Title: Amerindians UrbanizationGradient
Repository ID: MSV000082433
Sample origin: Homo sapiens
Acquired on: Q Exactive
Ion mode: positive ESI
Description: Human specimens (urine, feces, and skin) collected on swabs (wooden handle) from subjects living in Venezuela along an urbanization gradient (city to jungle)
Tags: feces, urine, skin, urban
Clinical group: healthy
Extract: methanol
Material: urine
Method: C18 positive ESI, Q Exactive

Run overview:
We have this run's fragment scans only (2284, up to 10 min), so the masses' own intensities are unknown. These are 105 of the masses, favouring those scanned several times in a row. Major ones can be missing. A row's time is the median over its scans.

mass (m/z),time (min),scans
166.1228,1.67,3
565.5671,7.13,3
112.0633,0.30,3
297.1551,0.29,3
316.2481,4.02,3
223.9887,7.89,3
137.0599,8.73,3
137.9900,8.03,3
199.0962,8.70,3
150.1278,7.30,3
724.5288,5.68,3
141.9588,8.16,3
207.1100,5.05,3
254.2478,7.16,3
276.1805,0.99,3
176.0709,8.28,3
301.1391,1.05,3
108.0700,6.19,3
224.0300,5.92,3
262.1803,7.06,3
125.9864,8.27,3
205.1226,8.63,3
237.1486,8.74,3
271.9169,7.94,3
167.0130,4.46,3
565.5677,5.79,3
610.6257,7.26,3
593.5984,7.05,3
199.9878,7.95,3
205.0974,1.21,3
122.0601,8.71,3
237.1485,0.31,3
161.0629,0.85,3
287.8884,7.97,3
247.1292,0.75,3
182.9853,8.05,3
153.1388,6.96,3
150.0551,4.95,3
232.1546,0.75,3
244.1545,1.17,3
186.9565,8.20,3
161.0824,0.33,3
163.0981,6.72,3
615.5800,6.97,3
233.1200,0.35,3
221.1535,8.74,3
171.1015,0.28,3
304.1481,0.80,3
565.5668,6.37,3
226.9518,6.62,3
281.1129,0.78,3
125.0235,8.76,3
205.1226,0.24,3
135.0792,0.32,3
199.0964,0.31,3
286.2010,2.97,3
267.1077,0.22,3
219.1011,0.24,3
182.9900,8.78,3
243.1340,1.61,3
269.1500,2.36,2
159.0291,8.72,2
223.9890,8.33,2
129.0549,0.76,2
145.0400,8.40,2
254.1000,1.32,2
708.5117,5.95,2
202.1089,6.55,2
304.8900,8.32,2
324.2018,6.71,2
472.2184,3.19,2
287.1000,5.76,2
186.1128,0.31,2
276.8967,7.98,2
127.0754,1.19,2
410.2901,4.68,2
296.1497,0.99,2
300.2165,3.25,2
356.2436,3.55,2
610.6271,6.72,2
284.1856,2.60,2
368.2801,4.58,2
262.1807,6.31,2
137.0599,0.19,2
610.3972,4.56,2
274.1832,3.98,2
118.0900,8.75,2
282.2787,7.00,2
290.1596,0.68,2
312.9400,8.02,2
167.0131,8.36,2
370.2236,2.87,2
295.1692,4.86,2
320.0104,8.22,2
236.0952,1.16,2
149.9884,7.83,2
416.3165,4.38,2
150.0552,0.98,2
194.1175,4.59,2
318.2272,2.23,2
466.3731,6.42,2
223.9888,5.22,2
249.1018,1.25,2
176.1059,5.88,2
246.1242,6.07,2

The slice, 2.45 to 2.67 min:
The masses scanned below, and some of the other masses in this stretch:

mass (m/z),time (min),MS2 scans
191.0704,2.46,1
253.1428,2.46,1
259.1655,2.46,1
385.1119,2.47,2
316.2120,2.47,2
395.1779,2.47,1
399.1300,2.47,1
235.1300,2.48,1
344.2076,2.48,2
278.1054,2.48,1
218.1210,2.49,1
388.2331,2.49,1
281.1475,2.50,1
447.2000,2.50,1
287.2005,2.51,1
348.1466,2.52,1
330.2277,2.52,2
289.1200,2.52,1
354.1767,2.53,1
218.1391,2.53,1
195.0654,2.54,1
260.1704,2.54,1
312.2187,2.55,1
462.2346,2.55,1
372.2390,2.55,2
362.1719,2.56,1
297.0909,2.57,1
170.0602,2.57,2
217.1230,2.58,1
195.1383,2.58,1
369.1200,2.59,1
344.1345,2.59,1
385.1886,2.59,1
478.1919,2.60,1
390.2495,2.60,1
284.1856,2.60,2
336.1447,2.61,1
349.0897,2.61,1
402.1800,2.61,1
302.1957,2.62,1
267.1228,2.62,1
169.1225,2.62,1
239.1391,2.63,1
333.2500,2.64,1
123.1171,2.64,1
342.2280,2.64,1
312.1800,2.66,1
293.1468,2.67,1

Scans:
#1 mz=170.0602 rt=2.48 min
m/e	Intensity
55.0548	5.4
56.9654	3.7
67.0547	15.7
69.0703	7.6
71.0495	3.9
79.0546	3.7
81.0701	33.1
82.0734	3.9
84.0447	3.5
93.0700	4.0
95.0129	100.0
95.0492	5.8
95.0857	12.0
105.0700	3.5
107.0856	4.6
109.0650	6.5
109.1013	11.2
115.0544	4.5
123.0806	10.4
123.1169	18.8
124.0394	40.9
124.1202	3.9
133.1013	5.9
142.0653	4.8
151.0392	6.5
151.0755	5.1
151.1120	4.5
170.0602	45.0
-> The ion is C11H8NO+. This scan alone may not settle the call. Much of the strong signal is not assigned to this ion.

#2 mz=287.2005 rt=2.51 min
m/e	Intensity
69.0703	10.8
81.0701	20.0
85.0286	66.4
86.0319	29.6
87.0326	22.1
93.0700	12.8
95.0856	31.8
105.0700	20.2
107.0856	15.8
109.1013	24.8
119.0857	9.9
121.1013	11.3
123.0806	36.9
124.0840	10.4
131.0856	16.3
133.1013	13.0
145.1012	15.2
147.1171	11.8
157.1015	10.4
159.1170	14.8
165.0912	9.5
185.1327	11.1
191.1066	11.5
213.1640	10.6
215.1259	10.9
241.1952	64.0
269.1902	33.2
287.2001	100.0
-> The ion is C19H27O2+. Confidence 0.99.
Peak formulas, by exact mass: m/z 69.0703 C5H9+ | m/z 81.0701 C6H9+ | m/z 85.0286 C4H5O2+ | m/z 93.0700 C7H9+ | m/z 95.0856 C7H11+ | m/z 105.0700 C8H9+ | m/z 107.0856 C8H11+ | m/z 109.1013 C8H13+ | m/z 119.0857 C9H11+ | m/z 121.1013 C9H13+ | m/z 123.0806 C8H11O+ | m/z 131.0856 C10H11+ | m/z 133.1013 C10H13+ | m/z 145.1012 C11H13+ | m/z 147.1171 C11H15+ | m/z 157.1015 C12H13+ | m/z 159.1170 C12H15+ | m/z 165.0912 C10H13O2+ | m/z 185.1327 C14H17+ | m/z 191.1066 C12H15O2+ loss of C7H12 | m/z 213.1640 C16H21+ loss of C3H6O2 | m/z 241.1952 C18H25+ loss of CH2O2 | m/z 269.1902 C19H25O+ loss of H2O | m/z 287.2001 C19H27O2+ (precursor)
Ranked candidates for C19H26O2 [M+H]+: C=C1C(=O)OC2C1CCC(=C)C1CC(C(C)(C)C)C(=C)C12 6% | C=CC(C)=CCC1C(=C)C=CC2C(C(=O)O)CCCC12C 5% | C=CC1(C)CCC2C(=C3CC4C(C)(C(=O)O)CCCC324)C1 3% | something else 86%

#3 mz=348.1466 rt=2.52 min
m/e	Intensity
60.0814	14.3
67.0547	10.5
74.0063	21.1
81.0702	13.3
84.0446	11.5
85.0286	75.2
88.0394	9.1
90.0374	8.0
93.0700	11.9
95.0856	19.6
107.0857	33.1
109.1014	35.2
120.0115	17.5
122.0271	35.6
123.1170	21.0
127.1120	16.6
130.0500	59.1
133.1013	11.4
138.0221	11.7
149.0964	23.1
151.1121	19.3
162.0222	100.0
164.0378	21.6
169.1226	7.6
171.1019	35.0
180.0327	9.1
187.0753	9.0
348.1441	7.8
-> C15H26NO6S+; most likely C15H25NO6S as [M+H]+. No structure assigned. This scan alone may not settle the call. Confidence 0.74.
Peak formulas, by exact mass: m/z 60.0814 C3H10N+ | m/z 67.0547 C5H7+ | m/z 74.0063 C2H4NS+ | m/z 81.0702 C6H9+ | m/z 84.0446 C4H6NO+ | m/z 85.0286 C4H5O2+ | m/z 88.0394 C3H6NO2+ | m/z 90.0374 C3H8NS+ | m/z 93.0700 C7H9+ | m/z 95.0856 C7H11+ | m/z 107.0857 C8H11+ | m/z 109.1014 C8H13+ | m/z 120.0115 C3H6NO2S+ | m/z 122.0271 C3H8NO2S+ | m/z 123.1170 C9H15+ | m/z 127.1120 C8H15O+ | m/z 130.0500 C5H8NO3+ | m/z 133.1013 C10H13+ | m/z 138.0221 C3H8NO3S+ | m/z 149.0964 C10H13O+ | m/z 151.1121 C10H15O+ | m/z 162.0222 C5H8NO3S+ | m/z 164.0378 C5H10NO3S+ | m/z 169.1226 C10H17O2+ | m/z 171.1019 C9H15O3+ | m/z 180.0327 C5H10NO4S+ | m/z 187.0753 C12H11O2+ | m/z 348.1441 C15H26NO6S+ (precursor)

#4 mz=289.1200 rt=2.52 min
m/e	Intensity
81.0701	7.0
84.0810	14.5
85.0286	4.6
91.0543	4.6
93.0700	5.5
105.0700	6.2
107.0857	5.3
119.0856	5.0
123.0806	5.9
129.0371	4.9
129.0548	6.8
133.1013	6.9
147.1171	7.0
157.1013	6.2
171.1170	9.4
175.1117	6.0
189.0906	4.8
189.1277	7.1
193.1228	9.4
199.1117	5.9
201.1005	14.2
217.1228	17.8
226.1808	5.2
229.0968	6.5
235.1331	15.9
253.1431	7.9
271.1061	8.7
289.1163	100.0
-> Mass differences fit HCl to 253.1431. By mass alone: 171.1170 C13H15+, 157.1013 C12H13+, 147.1171 C11H15+, 133.1013 C10H13+, 129.0548 C6H9O3+, 123.0806 C8H11O+, 119.0856 C9H11+, 107.0857 C8H11+, 105.0700 C8H9+, 93.0700 C7H9+, 91.0543 C7H7+, 85.0286 C4H5O2+, 84.0810 C5H10N+, 81.0701 C6H9+.

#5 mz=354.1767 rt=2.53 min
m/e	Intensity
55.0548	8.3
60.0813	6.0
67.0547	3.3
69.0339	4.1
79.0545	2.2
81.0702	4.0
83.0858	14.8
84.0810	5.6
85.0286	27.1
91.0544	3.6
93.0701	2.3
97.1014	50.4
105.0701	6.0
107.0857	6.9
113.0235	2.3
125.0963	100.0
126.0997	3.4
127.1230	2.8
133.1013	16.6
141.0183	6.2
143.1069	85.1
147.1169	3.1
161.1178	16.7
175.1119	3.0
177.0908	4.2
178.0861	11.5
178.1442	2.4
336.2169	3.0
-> C14H28NO9+; most likely C14H24O9 as [M+NH4]+. No structure assigned. Confidence 0.99.
Peak formulas, by exact mass: m/z 55.0548 C4H7+ | m/z 69.0339 C4H5O+ | m/z 83.0858 C6H11+ | m/z 85.0286 C4H5O2+ | m/z 97.1014 C7H13+ | m/z 105.0701 C8H9+ | m/z 107.0857 C8H11+ | m/z 125.0963 C8H13O+ | m/z 133.1013 C10H13+ | m/z 141.0183 C6H5O4+ | m/z 143.1069 C8H15O2+ | m/z 161.1178 C8H17O3+ | m/z 177.0908 C11H13O2+ | m/z 178.0861 C10H12NO2+

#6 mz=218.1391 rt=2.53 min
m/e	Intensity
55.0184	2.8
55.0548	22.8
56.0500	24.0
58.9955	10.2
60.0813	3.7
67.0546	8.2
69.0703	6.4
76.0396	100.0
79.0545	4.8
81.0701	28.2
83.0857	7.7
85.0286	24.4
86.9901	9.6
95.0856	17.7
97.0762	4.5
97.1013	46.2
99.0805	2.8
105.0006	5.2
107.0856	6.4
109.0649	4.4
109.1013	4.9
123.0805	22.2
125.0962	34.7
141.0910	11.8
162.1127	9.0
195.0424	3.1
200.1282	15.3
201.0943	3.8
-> The ion is C10H20NO4+. Confidence 1.00. Likely class: Carboxylic acids and derivatives.
Peak formulas, by exact mass: m/z 55.0548 C4H7+ | m/z 56.0500 C3H6N+ | m/z 67.0546 C5H7+ | m/z 69.0703 C5H9+ | m/z 76.0396 C2H6NO2+ | m/z 79.0545 C6H7+ | m/z 81.0701 C6H9+ | m/z 83.0857 C6H11+ | m/z 85.0286 C4H5O2+ | m/z 95.0856 C7H11+ | m/z 97.1013 C7H13+ | m/z 107.0856 C8H11+ | m/z 109.0649 C7H9O+ | m/z 109.1013 C8H13+ | m/z 123.0805 C8H11O+ | m/z 125.0962 C8H13O+ loss of C2H7NO3 | m/z 141.0910 C8H13O2+ loss of C2H7NO2 | m/z 162.1127 C7H16NO3+ loss of C3H4O | m/z 200.1282 C10H18NO3+ loss of H2O

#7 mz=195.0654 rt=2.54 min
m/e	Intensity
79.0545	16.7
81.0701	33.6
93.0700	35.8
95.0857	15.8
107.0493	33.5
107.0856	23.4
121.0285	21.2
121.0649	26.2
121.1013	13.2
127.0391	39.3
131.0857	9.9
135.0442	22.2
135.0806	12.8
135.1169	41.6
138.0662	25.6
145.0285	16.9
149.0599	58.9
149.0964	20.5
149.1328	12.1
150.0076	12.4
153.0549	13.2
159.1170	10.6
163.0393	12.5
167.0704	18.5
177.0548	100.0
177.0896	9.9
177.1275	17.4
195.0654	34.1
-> C10H11O4+; most likely C10H10O4 as [M+H]+. No structure assigned. Confidence 0.85.
Peak formulas, by exact mass: m/z 79.0545 C6H7+ | m/z 81.0701 C6H9+ | m/z 93.0700 C7H9+ | m/z 95.0857 C7H11+ loss of C3O4 | m/z 107.0493 C7H7O+ loss of C3H4O3 | m/z 107.0856 C8H11+ loss of C2O4 | m/z 121.0285 C7H5O2+ loss of C3H6O2 | m/z 121.0649 C8H9O+ loss of C2H2O3 | m/z 127.0391 C6H7O3+ loss of C4H4O | m/z 135.0442 C8H7O2+ loss of C2H4O2 | m/z 145.0285 C9H5O2+ | m/z 149.0599 C9H9O2+ loss of CH2O2 | m/z 153.0549 C8H9O3+ loss of C2H2O | m/z 163.0393 C9H7O3+ loss of CH4O | m/z 167.0704 C9H11O3+ loss of CO | m/z 177.0548 C10H9O3+ loss of H2O | m/z 195.0654 C10H11O4+ (precursor)
Ranked candidates for C10H10O4 [M+H]+: IsoFerulic acid, COc1ccc(C=CC(=O)O)cc1O 20% | Deca-4,6,8-triyne-1,1,2,3-tetraol, CC#CC#CC#CC(O)C(O)C(O)O 7% | 2,7-dihydroxy-2,4-dimethyl-3(2H)-benzofuranone, Cc1ccc(O)c2c1C(=O)C(C)(O)O2 5% | 3-(4-hydroxyphenyl)-2-methoxyprop-2-enoic acid, COC(=Cc1ccc(O)cc1)C(=O)O 4% | 2-(furan-2-yl)-4-methoxy-2,3-dihydropyran-6-one, COC1=CC(=O)OC(c2ccco2)C1 3% | something else 61%

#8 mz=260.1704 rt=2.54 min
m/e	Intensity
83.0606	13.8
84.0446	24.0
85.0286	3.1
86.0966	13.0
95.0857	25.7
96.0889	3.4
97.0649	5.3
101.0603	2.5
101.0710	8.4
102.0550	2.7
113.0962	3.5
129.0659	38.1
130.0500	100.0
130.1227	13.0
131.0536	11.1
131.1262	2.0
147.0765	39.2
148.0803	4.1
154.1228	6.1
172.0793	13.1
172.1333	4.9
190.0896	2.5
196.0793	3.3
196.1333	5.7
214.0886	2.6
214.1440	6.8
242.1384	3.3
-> Tentative composition C12H23N2O4+. What was isolated is the M+1 isotope of that ion. Confidence 0.72.

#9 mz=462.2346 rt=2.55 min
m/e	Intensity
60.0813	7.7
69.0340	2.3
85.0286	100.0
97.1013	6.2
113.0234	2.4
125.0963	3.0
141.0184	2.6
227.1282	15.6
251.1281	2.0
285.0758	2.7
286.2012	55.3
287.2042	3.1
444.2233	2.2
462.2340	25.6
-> C21H36NO10+; most likely C21H35NO10 as [M+H]+. No structure assigned. Confidence 0.86. Likely class: Fatty Acyls.
Peak formulas, by exact mass: m/z 60.0813 C3H10N+ | m/z 85.0286 C4H5O2+ | m/z 97.1013 C7H13+ | m/z 227.1282 C12H19O4+ | m/z 286.2012 C15H28NO4+ | m/z 462.2340 C21H36NO10+ (precursor)

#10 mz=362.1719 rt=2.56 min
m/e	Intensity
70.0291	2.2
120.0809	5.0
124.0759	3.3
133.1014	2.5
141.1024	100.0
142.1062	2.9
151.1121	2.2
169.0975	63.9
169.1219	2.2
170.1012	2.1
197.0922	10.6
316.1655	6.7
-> C18H24N3O5+; most likely C18H23N3O5 as [M+H]+. No structure assigned. Confidence 0.75. Likely class: Carboxylic acids and derivatives.
Peak formulas, by exact mass: m/z 120.0809 C8H10N+ | m/z 141.1024 C7H13N2O+ | m/z 169.0975 C8H13N2O2+ | m/z 197.0922 C9H13N2O3+ | m/z 316.1655 C17H22N3O3+ loss of CH2O2
Ranked candidates for C18H23N3O5 [M+H]+: CC(C)C1N=C(O)C(CC(=O)NC(Cc2ccccc2)C(=O)O)N=C1O (in silico) 14% | something else 86%

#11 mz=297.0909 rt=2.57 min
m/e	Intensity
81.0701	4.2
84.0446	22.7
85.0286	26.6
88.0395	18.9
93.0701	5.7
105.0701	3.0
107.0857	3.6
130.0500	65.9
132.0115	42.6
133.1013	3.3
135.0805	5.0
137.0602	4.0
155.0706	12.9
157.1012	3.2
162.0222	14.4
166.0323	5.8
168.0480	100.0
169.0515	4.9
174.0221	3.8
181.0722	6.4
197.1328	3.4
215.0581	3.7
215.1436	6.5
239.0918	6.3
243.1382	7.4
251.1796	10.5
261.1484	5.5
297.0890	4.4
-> Formula candidates: C13H17N2O4S+ 0.41. Mass differences fit C5H7NO3 to 168.0480. By mass alone: 155.0706 C8H11O3+, 130.0500 C5H8NO3+, 93.0701 C7H9+, 88.0395 C3H6NO2+, 85.0286 C4H5O2+, 84.0446 C4H6NO+.

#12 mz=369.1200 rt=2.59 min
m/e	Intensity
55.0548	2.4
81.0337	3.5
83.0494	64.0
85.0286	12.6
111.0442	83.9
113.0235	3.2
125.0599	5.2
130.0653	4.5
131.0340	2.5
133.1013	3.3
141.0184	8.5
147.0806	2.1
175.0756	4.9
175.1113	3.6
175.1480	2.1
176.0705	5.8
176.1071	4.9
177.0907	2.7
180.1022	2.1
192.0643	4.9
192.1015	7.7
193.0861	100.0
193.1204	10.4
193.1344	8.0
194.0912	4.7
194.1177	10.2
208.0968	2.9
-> C17H21O9+; most likely C17H20O9 as [M+H]+. No structure assigned. Confidence 0.95.
Peak formulas, by exact mass: m/z 83.0494 C5H7O+ | m/z 85.0286 C4H5O2+ | m/z 111.0442 C6H7O2+ | m/z 125.0599 C7H9O2+ | m/z 141.0184 C6H5O4+ | m/z 175.0756 C11H11O2+ | m/z 193.0861 C11H13O3+

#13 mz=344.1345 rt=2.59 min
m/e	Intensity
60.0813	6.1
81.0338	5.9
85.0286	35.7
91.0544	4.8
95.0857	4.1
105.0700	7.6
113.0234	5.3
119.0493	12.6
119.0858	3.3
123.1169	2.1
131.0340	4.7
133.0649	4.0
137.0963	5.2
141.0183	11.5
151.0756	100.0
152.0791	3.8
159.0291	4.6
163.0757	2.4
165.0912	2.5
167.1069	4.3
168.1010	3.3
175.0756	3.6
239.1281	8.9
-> C15H22NO8+; most likely C15H18O8 as [M+NH4]+. No structure assigned. Confidence 0.95. Likely class: Organooxygen compounds.
Peak formulas, by exact mass: m/z 81.0338 C5H5O+ | m/z 85.0286 C4H5O2+ | m/z 91.0544 C7H7+ | m/z 95.0857 C7H11+ | m/z 105.0700 C8H9+ | m/z 113.0234 C5H5O3+ | m/z 119.0493 C8H7O+ | m/z 131.0340 C5H7O4+ | m/z 133.0649 C9H9O+ | m/z 137.0963 C9H13O+ | m/z 141.0183 C6H5O4+ | m/z 151.0756 C9H11O2+ | m/z 159.0291 C6H7O5+ | m/z 167.1069 C10H15O2+ | m/z 239.1281 C13H19O4+
Ranked candidates for C15H18O8 [M+NH4]+: 4-vinylguaiacol glucuronide, C=Cc1ccc(OC2OC(C(=O)O)C(O)C(O)C2O)c(OC)c1 32% | something else 68%

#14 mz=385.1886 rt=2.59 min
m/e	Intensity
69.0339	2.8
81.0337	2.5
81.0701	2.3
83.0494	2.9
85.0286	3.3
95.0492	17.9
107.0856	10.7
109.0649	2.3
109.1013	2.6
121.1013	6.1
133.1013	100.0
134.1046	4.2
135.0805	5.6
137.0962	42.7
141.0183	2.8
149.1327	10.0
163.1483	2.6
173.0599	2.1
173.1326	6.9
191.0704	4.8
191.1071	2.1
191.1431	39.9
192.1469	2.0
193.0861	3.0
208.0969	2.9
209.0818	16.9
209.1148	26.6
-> By mass alone: 173.1326 C13H17+, 149.1327 C11H17+, 133.1013 C10H13+, 121.1013 C9H13+, 107.0856 C8H11+, 95.0492 C6H7O+.

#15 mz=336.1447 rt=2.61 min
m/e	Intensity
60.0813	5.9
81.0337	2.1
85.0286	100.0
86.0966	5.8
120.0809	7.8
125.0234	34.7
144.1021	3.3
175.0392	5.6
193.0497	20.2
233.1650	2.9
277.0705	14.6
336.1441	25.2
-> The ion is C17H22NO6+. Confidence 0.94.
Peak formulas, by exact mass: m/z 60.0813 C3H10N+ | m/z 85.0286 C4H5O2+ | m/z 86.0966 C5H12N+ | m/z 120.0809 C8H10N+ | m/z 125.0234 C6H5O3+ | m/z 175.0392 C10H7O3+ | m/z 193.0497 C10H9O4+ | m/z 277.0705 C14H13O6+ loss of C3H9N | m/z 336.1441 C17H22NO6+ (precursor)

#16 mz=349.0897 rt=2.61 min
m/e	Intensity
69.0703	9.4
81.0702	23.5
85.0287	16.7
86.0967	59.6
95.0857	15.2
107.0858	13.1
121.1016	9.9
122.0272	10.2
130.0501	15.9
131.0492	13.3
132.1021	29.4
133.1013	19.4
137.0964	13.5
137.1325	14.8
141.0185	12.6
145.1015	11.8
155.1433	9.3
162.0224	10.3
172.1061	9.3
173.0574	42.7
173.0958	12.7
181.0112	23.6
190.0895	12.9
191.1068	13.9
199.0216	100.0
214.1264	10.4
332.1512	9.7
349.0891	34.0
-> Comes out with scan 13, and together they fit one molecule, C15H18O8, as [M+NH4]+ there and [M+Na]+ here. Without that clue: Mass differences fit C6H8O6 to 173.0574. By mass alone: 145.1015 C11H13+, 137.1325 C10H17+, 137.0964 C9H13O+, 133.1013 C10H13+, 132.1021 C6H14NO2+, 130.0501 C5H8NO3+, 121.1016 C9H13+, 107.0858 C8H11+, 95.0857 C7H11+, 86.0967 C5H12N+, 85.0287 C4H5O2+, 81.0702 C6H9+, 69.0703 C5H9+.

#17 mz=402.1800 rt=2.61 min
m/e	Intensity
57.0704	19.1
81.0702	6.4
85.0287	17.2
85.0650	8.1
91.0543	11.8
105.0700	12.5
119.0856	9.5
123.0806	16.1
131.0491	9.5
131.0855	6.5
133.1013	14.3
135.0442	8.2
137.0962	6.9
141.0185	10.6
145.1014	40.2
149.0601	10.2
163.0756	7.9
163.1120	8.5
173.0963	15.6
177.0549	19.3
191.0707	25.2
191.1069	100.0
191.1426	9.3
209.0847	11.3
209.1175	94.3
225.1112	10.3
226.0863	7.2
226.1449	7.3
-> Formula candidates: C15H32NO9S+ 0.10. By mass alone: 163.1120 C11H15O+, 145.1014 C11H13+, 133.1013 C10H13+, 131.0855 C10H11+, 123.0806 C8H11O+, 119.0856 C9H11+, 105.0700 C8H9+, 91.0543 C7H7+, 85.0650 C5H9O+, 85.0287 C4H5O2+, 81.0702 C6H9+, 57.0704 C4H9+.

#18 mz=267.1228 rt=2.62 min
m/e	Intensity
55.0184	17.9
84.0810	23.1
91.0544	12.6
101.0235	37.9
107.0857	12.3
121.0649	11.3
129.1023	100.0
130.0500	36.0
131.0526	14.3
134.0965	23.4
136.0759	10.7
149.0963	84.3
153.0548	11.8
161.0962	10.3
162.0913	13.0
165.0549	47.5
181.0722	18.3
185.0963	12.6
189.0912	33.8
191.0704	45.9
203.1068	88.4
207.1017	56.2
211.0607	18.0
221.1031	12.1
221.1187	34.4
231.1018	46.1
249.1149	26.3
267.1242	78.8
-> Mass differences fit 2 H2O to 231.1018, C4H8 to 211.0607, C2H4O2 to 207.1017, CH2O2 + H2O to 203.1068. By mass alone: 153.0548 C8H9O3+, 149.0963 C10H13O+, 136.0759 C8H10NO+, 134.0965 C9H12N+, 130.0500 C5H8NO3+, 129.1023 C6H13N2O+, 121.0649 C8H9O+, 107.0857 C8H11+, 101.0235 C4H5O3+, 91.0544 C7H7+, 84.0810 C5H10N+, 55.0184 C3H3O+.

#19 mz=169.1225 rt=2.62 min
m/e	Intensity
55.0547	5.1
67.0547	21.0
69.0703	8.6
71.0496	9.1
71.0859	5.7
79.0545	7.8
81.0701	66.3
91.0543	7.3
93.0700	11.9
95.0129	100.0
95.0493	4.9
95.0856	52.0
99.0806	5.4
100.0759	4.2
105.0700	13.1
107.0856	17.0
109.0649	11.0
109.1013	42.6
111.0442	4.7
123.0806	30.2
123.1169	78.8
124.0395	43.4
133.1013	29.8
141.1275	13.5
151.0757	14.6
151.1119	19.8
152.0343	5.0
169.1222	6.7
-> The ion is C10H17O2+. May be an in-source fragment. Confidence 1.00.
Peak formulas, by exact mass: m/z 55.0547 C4H7+ | m/z 67.0547 C5H7+ | m/z 69.0703 C5H9+ | m/z 71.0496 C4H7O+ loss of C6H10O | m/z 71.0859 C5H11+ loss of C5H6O2 | m/z 79.0545 C6H7+ loss of C4H10O2 | m/z 81.0701 C6H9+ loss of C4H8O2 | m/z 91.0543 C7H7+ | m/z 93.0700 C7H9+ loss of C3H8O2 | m/z 95.0493 C6H7O+ loss of C4H10O | m/z 95.0856 C7H11+ loss of C3H6O2 | m/z 99.0806 C6H11O+ loss of C4H6O | m/z 105.0700 C8H9+ | m/z 107.0856 C8H11+ loss of C2H6O2 | m/z 109.0649 C7H9O+ loss of C3H8O | m/z 109.1013 C8H13+ loss of C2H4O2 | m/z 111.0442 C6H7O2+ loss of C4H10 | m/z 123.0806 C8H11O+ loss of C2H6O | m/z 123.1169 C9H15+ loss of CH2O2 | m/z 133.1013 C10H13+ loss of 2 H2O | m/z 141.1275 C9H17O+ loss of CO | m/z 151.1119 C10H15O+ loss of H2O | m/z 169.1222 C10H17O2+ (precursor)

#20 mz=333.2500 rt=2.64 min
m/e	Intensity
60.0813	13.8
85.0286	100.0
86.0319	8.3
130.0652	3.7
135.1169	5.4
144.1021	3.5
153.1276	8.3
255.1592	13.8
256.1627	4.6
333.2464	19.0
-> Formula candidates: C15H33N4O4+ 0.61. If right, neutral C15H32N4O4, [M+H]+. Assuming C15H33N4O4+: assigned ions: 153.1276 C10H17O+, 135.1169 C10H15+, 85.0286 C4H5O2+, 60.0813 C3H10N+.

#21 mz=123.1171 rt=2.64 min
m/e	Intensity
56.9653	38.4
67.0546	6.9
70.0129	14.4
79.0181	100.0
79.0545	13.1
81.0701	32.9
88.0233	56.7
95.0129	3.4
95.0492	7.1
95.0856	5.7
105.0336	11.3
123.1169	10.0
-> Tentative composition C9H15+. Much of the strong signal is not assigned to this ion.

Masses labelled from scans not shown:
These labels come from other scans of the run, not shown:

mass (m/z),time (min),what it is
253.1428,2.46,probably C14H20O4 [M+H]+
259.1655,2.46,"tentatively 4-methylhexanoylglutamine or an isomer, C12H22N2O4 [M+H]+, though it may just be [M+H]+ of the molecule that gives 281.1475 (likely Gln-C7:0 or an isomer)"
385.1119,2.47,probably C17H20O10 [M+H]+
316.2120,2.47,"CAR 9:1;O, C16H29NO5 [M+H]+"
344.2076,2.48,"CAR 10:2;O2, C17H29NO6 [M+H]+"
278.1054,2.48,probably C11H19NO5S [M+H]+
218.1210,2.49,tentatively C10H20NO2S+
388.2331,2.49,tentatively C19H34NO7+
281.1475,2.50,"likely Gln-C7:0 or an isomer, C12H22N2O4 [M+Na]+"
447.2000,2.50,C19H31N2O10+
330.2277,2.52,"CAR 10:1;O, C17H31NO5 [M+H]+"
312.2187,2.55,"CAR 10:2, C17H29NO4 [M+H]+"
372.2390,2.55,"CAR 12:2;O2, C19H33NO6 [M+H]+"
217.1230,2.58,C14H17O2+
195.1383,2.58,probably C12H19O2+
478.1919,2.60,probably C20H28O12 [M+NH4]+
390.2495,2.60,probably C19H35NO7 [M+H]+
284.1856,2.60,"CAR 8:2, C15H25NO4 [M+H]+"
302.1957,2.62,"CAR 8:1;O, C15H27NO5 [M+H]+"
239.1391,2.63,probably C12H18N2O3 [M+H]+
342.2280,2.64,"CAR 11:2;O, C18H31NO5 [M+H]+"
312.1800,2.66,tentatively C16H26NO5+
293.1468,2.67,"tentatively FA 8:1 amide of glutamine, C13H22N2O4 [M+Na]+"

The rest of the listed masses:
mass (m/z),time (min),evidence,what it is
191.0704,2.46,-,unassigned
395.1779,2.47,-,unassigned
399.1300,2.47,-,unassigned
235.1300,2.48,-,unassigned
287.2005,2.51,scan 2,C19H27O2+
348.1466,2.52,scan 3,probably C15H25NO6S [M+H]+
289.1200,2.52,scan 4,unassigned
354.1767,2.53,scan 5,probably C14H24O9 [M+NH4]+
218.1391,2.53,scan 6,C10H20NO4+
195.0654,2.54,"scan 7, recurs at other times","probably C10H10O4 [M+H]+ (perhaps background, or a peak's tail)"
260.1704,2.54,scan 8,perhaps an isotope peak of C12H23N2O4+
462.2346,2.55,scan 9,probably C21H35NO10 [M+H]+
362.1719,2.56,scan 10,probably C18H23N3O5 [M+H]+
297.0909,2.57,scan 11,unassigned
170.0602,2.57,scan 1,probably C11H8NO+ (the spectrum may be mixed)
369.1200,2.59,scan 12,probably C17H20O9 [M+H]+
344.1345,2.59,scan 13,probably C15H18O8 [M+NH4]+
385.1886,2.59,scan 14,unassigned
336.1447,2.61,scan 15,C17H22NO6+
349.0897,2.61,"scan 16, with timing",probably [M+Na]+ of the molecule that gives 344.1345 (C15H18O8)
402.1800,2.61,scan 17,unassigned
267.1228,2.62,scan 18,unassigned
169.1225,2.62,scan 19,C10H17O2+
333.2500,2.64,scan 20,unassigned
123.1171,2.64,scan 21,tentatively C9H15+ (the spectrum may be mixed)

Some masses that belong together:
- At 2.59 min, 2 masses probably come from one molecule, C15H18O8: 344.1345 [M+NH4]+ and 349.0897 [M+Na]+.